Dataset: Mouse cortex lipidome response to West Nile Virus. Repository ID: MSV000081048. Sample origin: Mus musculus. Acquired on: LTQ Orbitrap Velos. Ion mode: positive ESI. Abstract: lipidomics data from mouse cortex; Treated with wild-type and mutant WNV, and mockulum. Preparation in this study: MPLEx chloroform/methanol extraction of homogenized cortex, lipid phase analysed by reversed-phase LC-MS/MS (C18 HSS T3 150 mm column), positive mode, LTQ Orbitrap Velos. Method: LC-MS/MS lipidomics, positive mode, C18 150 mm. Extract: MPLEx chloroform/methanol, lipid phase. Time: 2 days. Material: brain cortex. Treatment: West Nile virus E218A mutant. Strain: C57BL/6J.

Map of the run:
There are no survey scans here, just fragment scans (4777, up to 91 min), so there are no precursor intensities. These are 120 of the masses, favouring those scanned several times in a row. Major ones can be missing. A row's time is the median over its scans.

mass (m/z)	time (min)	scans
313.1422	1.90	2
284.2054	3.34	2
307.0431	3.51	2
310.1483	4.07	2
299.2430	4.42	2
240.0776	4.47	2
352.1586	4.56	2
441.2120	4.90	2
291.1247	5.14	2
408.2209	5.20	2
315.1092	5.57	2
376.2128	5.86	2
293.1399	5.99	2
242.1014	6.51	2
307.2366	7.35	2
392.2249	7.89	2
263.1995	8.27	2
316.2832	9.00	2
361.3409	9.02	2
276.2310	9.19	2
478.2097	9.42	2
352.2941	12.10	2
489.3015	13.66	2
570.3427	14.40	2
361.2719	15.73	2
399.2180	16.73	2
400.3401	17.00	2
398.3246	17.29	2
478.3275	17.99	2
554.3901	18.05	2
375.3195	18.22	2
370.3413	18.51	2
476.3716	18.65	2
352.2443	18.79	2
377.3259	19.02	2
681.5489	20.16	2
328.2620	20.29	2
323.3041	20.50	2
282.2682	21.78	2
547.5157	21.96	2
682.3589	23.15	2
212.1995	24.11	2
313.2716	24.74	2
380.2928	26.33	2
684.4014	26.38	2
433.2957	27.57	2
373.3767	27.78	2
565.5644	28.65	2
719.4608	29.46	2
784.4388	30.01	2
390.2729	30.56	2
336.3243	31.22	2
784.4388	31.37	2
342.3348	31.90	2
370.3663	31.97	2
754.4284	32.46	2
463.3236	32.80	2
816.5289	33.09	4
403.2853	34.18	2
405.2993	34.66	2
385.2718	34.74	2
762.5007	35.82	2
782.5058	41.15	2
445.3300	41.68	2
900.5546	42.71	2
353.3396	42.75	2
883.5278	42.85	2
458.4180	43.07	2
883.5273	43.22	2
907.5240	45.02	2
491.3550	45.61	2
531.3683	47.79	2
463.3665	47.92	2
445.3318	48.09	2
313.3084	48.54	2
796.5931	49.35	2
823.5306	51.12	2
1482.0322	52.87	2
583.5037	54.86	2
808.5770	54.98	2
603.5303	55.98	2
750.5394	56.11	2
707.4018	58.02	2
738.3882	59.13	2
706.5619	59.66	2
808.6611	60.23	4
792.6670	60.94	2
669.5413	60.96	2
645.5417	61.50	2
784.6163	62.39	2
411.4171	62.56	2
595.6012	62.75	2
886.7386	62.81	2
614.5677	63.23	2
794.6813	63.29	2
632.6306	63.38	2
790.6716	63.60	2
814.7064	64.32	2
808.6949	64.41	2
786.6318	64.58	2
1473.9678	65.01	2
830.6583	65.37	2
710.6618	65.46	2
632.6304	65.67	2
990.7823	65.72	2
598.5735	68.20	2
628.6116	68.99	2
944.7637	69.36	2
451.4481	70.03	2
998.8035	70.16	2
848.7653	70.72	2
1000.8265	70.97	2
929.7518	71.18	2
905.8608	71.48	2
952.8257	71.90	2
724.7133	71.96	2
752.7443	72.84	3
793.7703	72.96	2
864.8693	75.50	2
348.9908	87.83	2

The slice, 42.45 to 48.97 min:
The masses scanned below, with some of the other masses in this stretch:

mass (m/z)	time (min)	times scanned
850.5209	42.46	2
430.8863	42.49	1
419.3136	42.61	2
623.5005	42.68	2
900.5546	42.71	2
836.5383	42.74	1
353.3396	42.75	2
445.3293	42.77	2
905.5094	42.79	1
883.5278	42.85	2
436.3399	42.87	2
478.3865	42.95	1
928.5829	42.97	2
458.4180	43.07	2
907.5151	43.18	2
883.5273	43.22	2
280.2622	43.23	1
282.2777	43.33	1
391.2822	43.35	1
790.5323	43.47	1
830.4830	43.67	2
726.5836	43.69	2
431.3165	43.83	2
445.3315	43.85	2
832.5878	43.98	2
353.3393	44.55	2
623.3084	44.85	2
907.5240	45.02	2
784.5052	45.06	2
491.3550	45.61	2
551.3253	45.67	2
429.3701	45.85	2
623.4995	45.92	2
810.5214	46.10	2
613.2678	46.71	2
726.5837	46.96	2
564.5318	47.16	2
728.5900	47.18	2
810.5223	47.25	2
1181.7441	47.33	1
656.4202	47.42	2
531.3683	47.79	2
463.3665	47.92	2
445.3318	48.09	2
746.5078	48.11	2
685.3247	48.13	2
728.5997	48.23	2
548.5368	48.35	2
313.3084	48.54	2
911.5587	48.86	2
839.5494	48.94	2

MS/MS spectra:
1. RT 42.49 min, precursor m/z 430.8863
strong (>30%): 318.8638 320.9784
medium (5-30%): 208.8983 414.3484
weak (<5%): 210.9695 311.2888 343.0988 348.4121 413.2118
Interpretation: Likely inorganic or metal-containing ion. This scan alone may not settle the call. Estimated probability 0.78.

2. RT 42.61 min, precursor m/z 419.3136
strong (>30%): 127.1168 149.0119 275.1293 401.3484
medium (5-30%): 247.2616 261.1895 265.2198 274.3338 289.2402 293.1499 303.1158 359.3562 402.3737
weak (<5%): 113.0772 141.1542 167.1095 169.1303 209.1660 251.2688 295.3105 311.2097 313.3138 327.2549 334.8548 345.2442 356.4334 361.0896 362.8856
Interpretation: The ion is C26H43O4+. This scan alone may not settle the call. Much of the strong signal is not assigned to this ion.

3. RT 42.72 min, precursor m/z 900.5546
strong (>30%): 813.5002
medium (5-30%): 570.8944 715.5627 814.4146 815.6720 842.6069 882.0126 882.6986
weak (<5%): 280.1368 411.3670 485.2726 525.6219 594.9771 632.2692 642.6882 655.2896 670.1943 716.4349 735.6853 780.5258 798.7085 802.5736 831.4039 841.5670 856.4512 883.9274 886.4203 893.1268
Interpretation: Best ion formula, uncertain: C47H83NO13P+. Another ion of the same compound would help confirm this.

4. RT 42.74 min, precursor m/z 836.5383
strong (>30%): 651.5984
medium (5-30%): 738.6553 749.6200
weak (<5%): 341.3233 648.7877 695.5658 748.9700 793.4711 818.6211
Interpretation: Best ion formula, uncertain: C46H79NO10P+. This scan alone may not settle the call.

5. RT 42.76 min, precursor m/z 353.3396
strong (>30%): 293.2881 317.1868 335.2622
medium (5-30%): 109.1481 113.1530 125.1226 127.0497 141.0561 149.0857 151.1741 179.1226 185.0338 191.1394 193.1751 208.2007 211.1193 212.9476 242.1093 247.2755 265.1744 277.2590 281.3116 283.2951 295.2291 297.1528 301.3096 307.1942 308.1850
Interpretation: The ion is C23H45O2+. This scan alone may not settle the call.

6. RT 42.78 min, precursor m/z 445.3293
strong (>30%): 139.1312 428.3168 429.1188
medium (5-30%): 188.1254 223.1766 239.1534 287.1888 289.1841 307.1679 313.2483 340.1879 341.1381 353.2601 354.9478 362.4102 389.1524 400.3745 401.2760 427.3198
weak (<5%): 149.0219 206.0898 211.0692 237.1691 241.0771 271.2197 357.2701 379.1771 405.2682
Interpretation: Best ion formula, uncertain: C28H45O4+. This scan alone may not settle the call. Much of the strong signal is not assigned to this ion.

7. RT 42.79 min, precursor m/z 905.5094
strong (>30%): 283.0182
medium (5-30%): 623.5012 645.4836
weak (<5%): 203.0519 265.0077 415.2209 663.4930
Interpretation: Lipid PI 38:6 (C47H79O13P, [M+Na]+); chains and positions are not fixed. Estimated probability 0.98.
Peak formulas, by exact mass:
  m/z 265.0077 C6H11NaO8P+
  m/z 283.0182 C6H13NaO9P+

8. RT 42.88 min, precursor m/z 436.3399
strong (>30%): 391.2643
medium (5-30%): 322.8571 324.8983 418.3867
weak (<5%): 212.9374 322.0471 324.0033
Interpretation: Best ion formula, uncertain: C26H46NO4+. This scan alone may not settle the call. Much of the strong signal is not assigned to this ion.

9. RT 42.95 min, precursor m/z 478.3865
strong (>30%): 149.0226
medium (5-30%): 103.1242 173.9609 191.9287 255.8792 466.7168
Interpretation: Best ion formula, uncertain: C29H52NO4+. Estimated probability 0.87.
Peak formulas, by exact mass:
  m/z 149.0226 C8H5O3+

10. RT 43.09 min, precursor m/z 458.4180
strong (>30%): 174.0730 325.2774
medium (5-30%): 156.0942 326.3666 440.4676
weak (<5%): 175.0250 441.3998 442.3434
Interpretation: The ion is C27H56NO4+. This scan alone may not settle the call. Much of the strong signal is not assigned to this ion.

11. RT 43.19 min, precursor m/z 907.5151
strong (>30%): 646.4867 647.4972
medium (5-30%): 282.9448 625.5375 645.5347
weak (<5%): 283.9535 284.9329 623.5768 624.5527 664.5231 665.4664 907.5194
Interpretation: Best ion formula, uncertain: C47H79NaO13P+. What was isolated is the M+2 isotope of that ion. Estimated probability 0.72.

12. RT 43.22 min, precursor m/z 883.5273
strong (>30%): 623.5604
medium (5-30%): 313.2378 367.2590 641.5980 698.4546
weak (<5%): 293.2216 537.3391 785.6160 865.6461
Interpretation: Likely the lipid PI 38:6 (C47H79O13P, [M+H]+). This scan alone may not settle the call. Estimated probability 0.90.
Peak formulas, by exact mass:
  m/z 313.2378 C18H33O4+
  m/z 367.2590 C18H40O5P+
  m/z 623.5604 C39H75O5+
  m/z 698.4546 C45H62O6+•

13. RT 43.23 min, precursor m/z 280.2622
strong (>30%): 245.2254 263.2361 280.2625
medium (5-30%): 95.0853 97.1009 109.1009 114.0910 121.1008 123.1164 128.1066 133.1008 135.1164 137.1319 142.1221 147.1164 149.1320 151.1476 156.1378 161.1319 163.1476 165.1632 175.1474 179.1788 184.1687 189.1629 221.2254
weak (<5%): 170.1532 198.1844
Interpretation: Likely the lipid FA 18:2 amide (C18H33NO, [M+H]+). Estimated probability 0.71.
Peak formulas, by exact mass:
  m/z 95.0853 C7H11+
  m/z 97.1009 C7H13+
  m/z 109.1009 C8H13+
  m/z 114.0910 C6H12NO+
  m/z 121.1008 C9H13+
  m/z 123.1164 C9H15+
  m/z 128.1066 C7H14NO+
  m/z 133.1008 C10H13+
  m/z 135.1164 C10H15+
  m/z 137.1319 C10H17+
  m/z 142.1221 C8H16NO+
  m/z 147.1164 C11H15+
  m/z 149.1320 C11H17+
  m/z 151.1476 C11H19+
  m/z 156.1378 C9H18NO+
  m/z 163.1476 C12H19+
  m/z 165.1632 C12H21+
  m/z 170.1532 C10H20NO+
  m/z 179.1788 C13H23+
  m/z 184.1687 C11H22NO+
  m/z 198.1844 C12H24NO+
  m/z 221.2254 C16H29+
  m/z 245.2254 C18H29+
  m/z 263.2361 C18H31O+
  m/z 280.2625 precursor

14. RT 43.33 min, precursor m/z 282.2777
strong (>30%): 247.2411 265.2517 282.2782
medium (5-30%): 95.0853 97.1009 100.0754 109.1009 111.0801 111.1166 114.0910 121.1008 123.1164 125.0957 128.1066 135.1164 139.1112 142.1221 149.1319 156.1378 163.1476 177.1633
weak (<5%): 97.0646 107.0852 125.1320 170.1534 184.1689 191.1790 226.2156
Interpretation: A weak lead: FA 18:1 amide, C18H35NO, [M+H]+. Estimated probability 0.50.
Peak formulas, by exact mass:
  m/z 95.0853 C7H11+
  m/z 97.0646 C6H9O+
  m/z 97.1009 C7H13+
  m/z 100.0754 C5H10NO+
  m/z 107.0852 C8H11+
  m/z 109.1009 C8H13+
  m/z 111.0801 C7H11O+
  m/z 111.1166 C8H15+
  m/z 114.0910 C6H12NO+
  m/z 121.1008 C9H13+
  m/z 123.1164 C9H15+
  m/z 125.0957 C8H13O+
  m/z 125.1320 C9H17+
  m/z 128.1066 C7H14NO+
  m/z 135.1164 C10H15+
  m/z 139.1112 C9H15O+
  m/z 142.1221 C8H16NO+
  m/z 149.1319 C11H17+
  m/z 156.1378 C9H18NO+
  m/z 170.1534 C10H20NO+
  m/z 184.1689 C11H22NO+
  m/z 226.2156 C14H28NO+
  m/z 247.2411 C18H31+
  m/z 265.2517 C18H33O+
  m/z 282.2782 precursor

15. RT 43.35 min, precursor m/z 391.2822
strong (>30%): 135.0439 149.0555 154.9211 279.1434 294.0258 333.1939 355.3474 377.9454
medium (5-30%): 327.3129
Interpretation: Best ion formula, uncertain: C24H39O4+.

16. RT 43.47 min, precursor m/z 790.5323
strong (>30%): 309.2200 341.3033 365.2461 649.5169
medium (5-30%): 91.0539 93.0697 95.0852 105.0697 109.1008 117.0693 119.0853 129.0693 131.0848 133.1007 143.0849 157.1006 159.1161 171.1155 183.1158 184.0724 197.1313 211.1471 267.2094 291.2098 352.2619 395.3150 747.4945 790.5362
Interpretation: Best ion formula, uncertain: C45H77NO8P+. Estimated probability 0.86.
Peak formulas, by exact mass:
  m/z 91.0539 C7H7+
  m/z 93.0697 C7H9+
  m/z 95.0852 C7H11+
  m/z 105.0697 C8H9+
  m/z 109.1008 C8H13+
  m/z 117.0693 C9H9+
  m/z 119.0853 C9H11+
  m/z 129.0693 C10H9+
  m/z 131.0848 C10H11+
  m/z 133.1007 C10H13+
  m/z 143.0849 C11H11+
  m/z 157.1006 C12H13+
  m/z 159.1161 C12H15+
  m/z 171.1155 C13H15+
  m/z 183.1158 C14H15+
  m/z 184.0724 C5H15NO4P+
  m/z 197.1313 C15H17+
  m/z 211.1471 C16H19+
  m/z 267.2094 C20H27+
  m/z 291.2098 C22H27+
  m/z 309.2200 C22H29O+
  m/z 341.3033 C21H41O3+
  m/z 352.2619 C24H34NO+
  m/z 365.2461 C25H33O2+
  m/z 395.3150 C24H43O4+
  m/z 649.5169 C43H69O4+
  m/z 747.4945 C43H72O8P+
  m/z 790.5362 precursor

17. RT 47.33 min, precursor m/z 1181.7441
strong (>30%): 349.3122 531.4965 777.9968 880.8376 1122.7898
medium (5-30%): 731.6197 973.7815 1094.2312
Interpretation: Best ion formula, uncertain: C59H109N2O21+.

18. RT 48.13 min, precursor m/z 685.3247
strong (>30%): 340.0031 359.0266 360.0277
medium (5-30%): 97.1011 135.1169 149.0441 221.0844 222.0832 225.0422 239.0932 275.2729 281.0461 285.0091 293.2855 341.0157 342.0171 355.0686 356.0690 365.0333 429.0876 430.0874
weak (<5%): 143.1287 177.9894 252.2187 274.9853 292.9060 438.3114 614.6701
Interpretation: Likely siloxane background ion. Estimated probability 0.95.

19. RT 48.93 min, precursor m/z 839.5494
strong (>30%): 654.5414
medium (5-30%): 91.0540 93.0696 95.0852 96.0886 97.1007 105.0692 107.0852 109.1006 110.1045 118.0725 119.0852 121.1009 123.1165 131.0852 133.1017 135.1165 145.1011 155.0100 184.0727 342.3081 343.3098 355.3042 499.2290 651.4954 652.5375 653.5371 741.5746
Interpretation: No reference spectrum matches. No formula scored well. Fragments with one fitting formula: 145.1011 C11H13+, 135.1165 C10H15+, 131.0852 C10H11+, 123.1165 C9H15+, 121.1009 C9H13+, 119.0852 C9H11+, 109.1006 C8H13+, 107.0852 C8H11+, 105.0692 C8H9+, 97.1007 C7H13+, 95.0852 C7H11+, 93.0696 C7H9+, 91.0540 C7H7+. Often a marker: 91.0540 (benzyl or tropylium); isomers are possible.

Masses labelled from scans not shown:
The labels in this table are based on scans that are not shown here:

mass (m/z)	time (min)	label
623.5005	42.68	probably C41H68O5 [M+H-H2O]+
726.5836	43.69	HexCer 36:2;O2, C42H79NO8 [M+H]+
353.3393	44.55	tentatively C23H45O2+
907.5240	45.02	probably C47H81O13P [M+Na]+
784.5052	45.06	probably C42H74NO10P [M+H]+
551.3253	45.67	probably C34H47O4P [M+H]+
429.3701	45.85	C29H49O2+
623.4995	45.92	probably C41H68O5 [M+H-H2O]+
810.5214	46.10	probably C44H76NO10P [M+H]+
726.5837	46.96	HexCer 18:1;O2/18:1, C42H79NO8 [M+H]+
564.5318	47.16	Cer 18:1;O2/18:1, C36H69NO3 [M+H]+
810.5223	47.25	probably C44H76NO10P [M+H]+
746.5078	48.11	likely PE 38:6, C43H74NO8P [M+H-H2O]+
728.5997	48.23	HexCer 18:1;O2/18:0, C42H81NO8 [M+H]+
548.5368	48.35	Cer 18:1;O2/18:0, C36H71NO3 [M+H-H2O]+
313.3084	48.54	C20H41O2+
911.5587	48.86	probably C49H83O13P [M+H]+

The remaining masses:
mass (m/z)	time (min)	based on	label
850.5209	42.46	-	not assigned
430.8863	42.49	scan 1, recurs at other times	probably an inorganic or metal-containing ion (perhaps background, or a peak's tail)
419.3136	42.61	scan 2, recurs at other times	probably C26H43O4+ (the spectrum may be mixed) (perhaps background, or a peak's tail)
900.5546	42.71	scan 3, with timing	probably [M+NH4]+ of the molecule that gives 905.5094 (PI 38:6)
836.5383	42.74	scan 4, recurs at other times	tentatively C46H79NO10P+ (perhaps background, or a peak's tail)
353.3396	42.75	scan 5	probably C23H45O2+
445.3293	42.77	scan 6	tentatively C28H45O4+ (the spectrum may be mixed)
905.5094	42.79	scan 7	PI 38:6, C47H79O13P [M+Na]+
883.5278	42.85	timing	probably [M+H]+ of the molecule that gives 905.5094 (PI 38:6)
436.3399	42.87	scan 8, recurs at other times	tentatively C26H46NO4+ (the spectrum may be mixed) (perhaps background, or a peak's tail)
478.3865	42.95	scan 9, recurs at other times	tentatively C29H52NO4+ (perhaps background, or a peak's tail)
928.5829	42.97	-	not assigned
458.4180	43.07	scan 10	probably C27H56NO4+ (the spectrum may be mixed)
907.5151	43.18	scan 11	perhaps an isotope peak of C47H79NaO13P+
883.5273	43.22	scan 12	likely PI 38:6, C47H79O13P [M+H]+
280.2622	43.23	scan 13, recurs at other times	likely FA 18:2 amide, C18H33NO [M+H]+ (perhaps background, or a peak's tail)
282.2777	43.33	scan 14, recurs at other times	tentatively FA 18:1 amide, C18H35NO [M+H]+, usually a lab contaminant (perhaps background, or a peak's tail)
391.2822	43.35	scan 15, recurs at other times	tentatively C24H39O4+ (perhaps background, or a peak's tail)
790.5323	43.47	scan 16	tentatively C45H77NO8P+
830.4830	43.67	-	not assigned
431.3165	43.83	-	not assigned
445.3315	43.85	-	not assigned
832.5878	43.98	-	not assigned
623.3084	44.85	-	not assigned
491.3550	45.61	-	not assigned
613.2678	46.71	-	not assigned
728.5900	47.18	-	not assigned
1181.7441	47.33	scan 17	tentatively C59H109N2O21+
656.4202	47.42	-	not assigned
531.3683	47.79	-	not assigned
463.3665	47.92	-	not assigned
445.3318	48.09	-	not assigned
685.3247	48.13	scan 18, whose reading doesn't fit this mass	not assigned
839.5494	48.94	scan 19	not assigned

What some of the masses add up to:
- At 42.79 min, 3 masses probably come from one molecule, PI 38:6 (C47H79O13P): 905.5094 [M+Na]+, 883.5278 [M+H]+ and 900.5546 [M+NH4]+.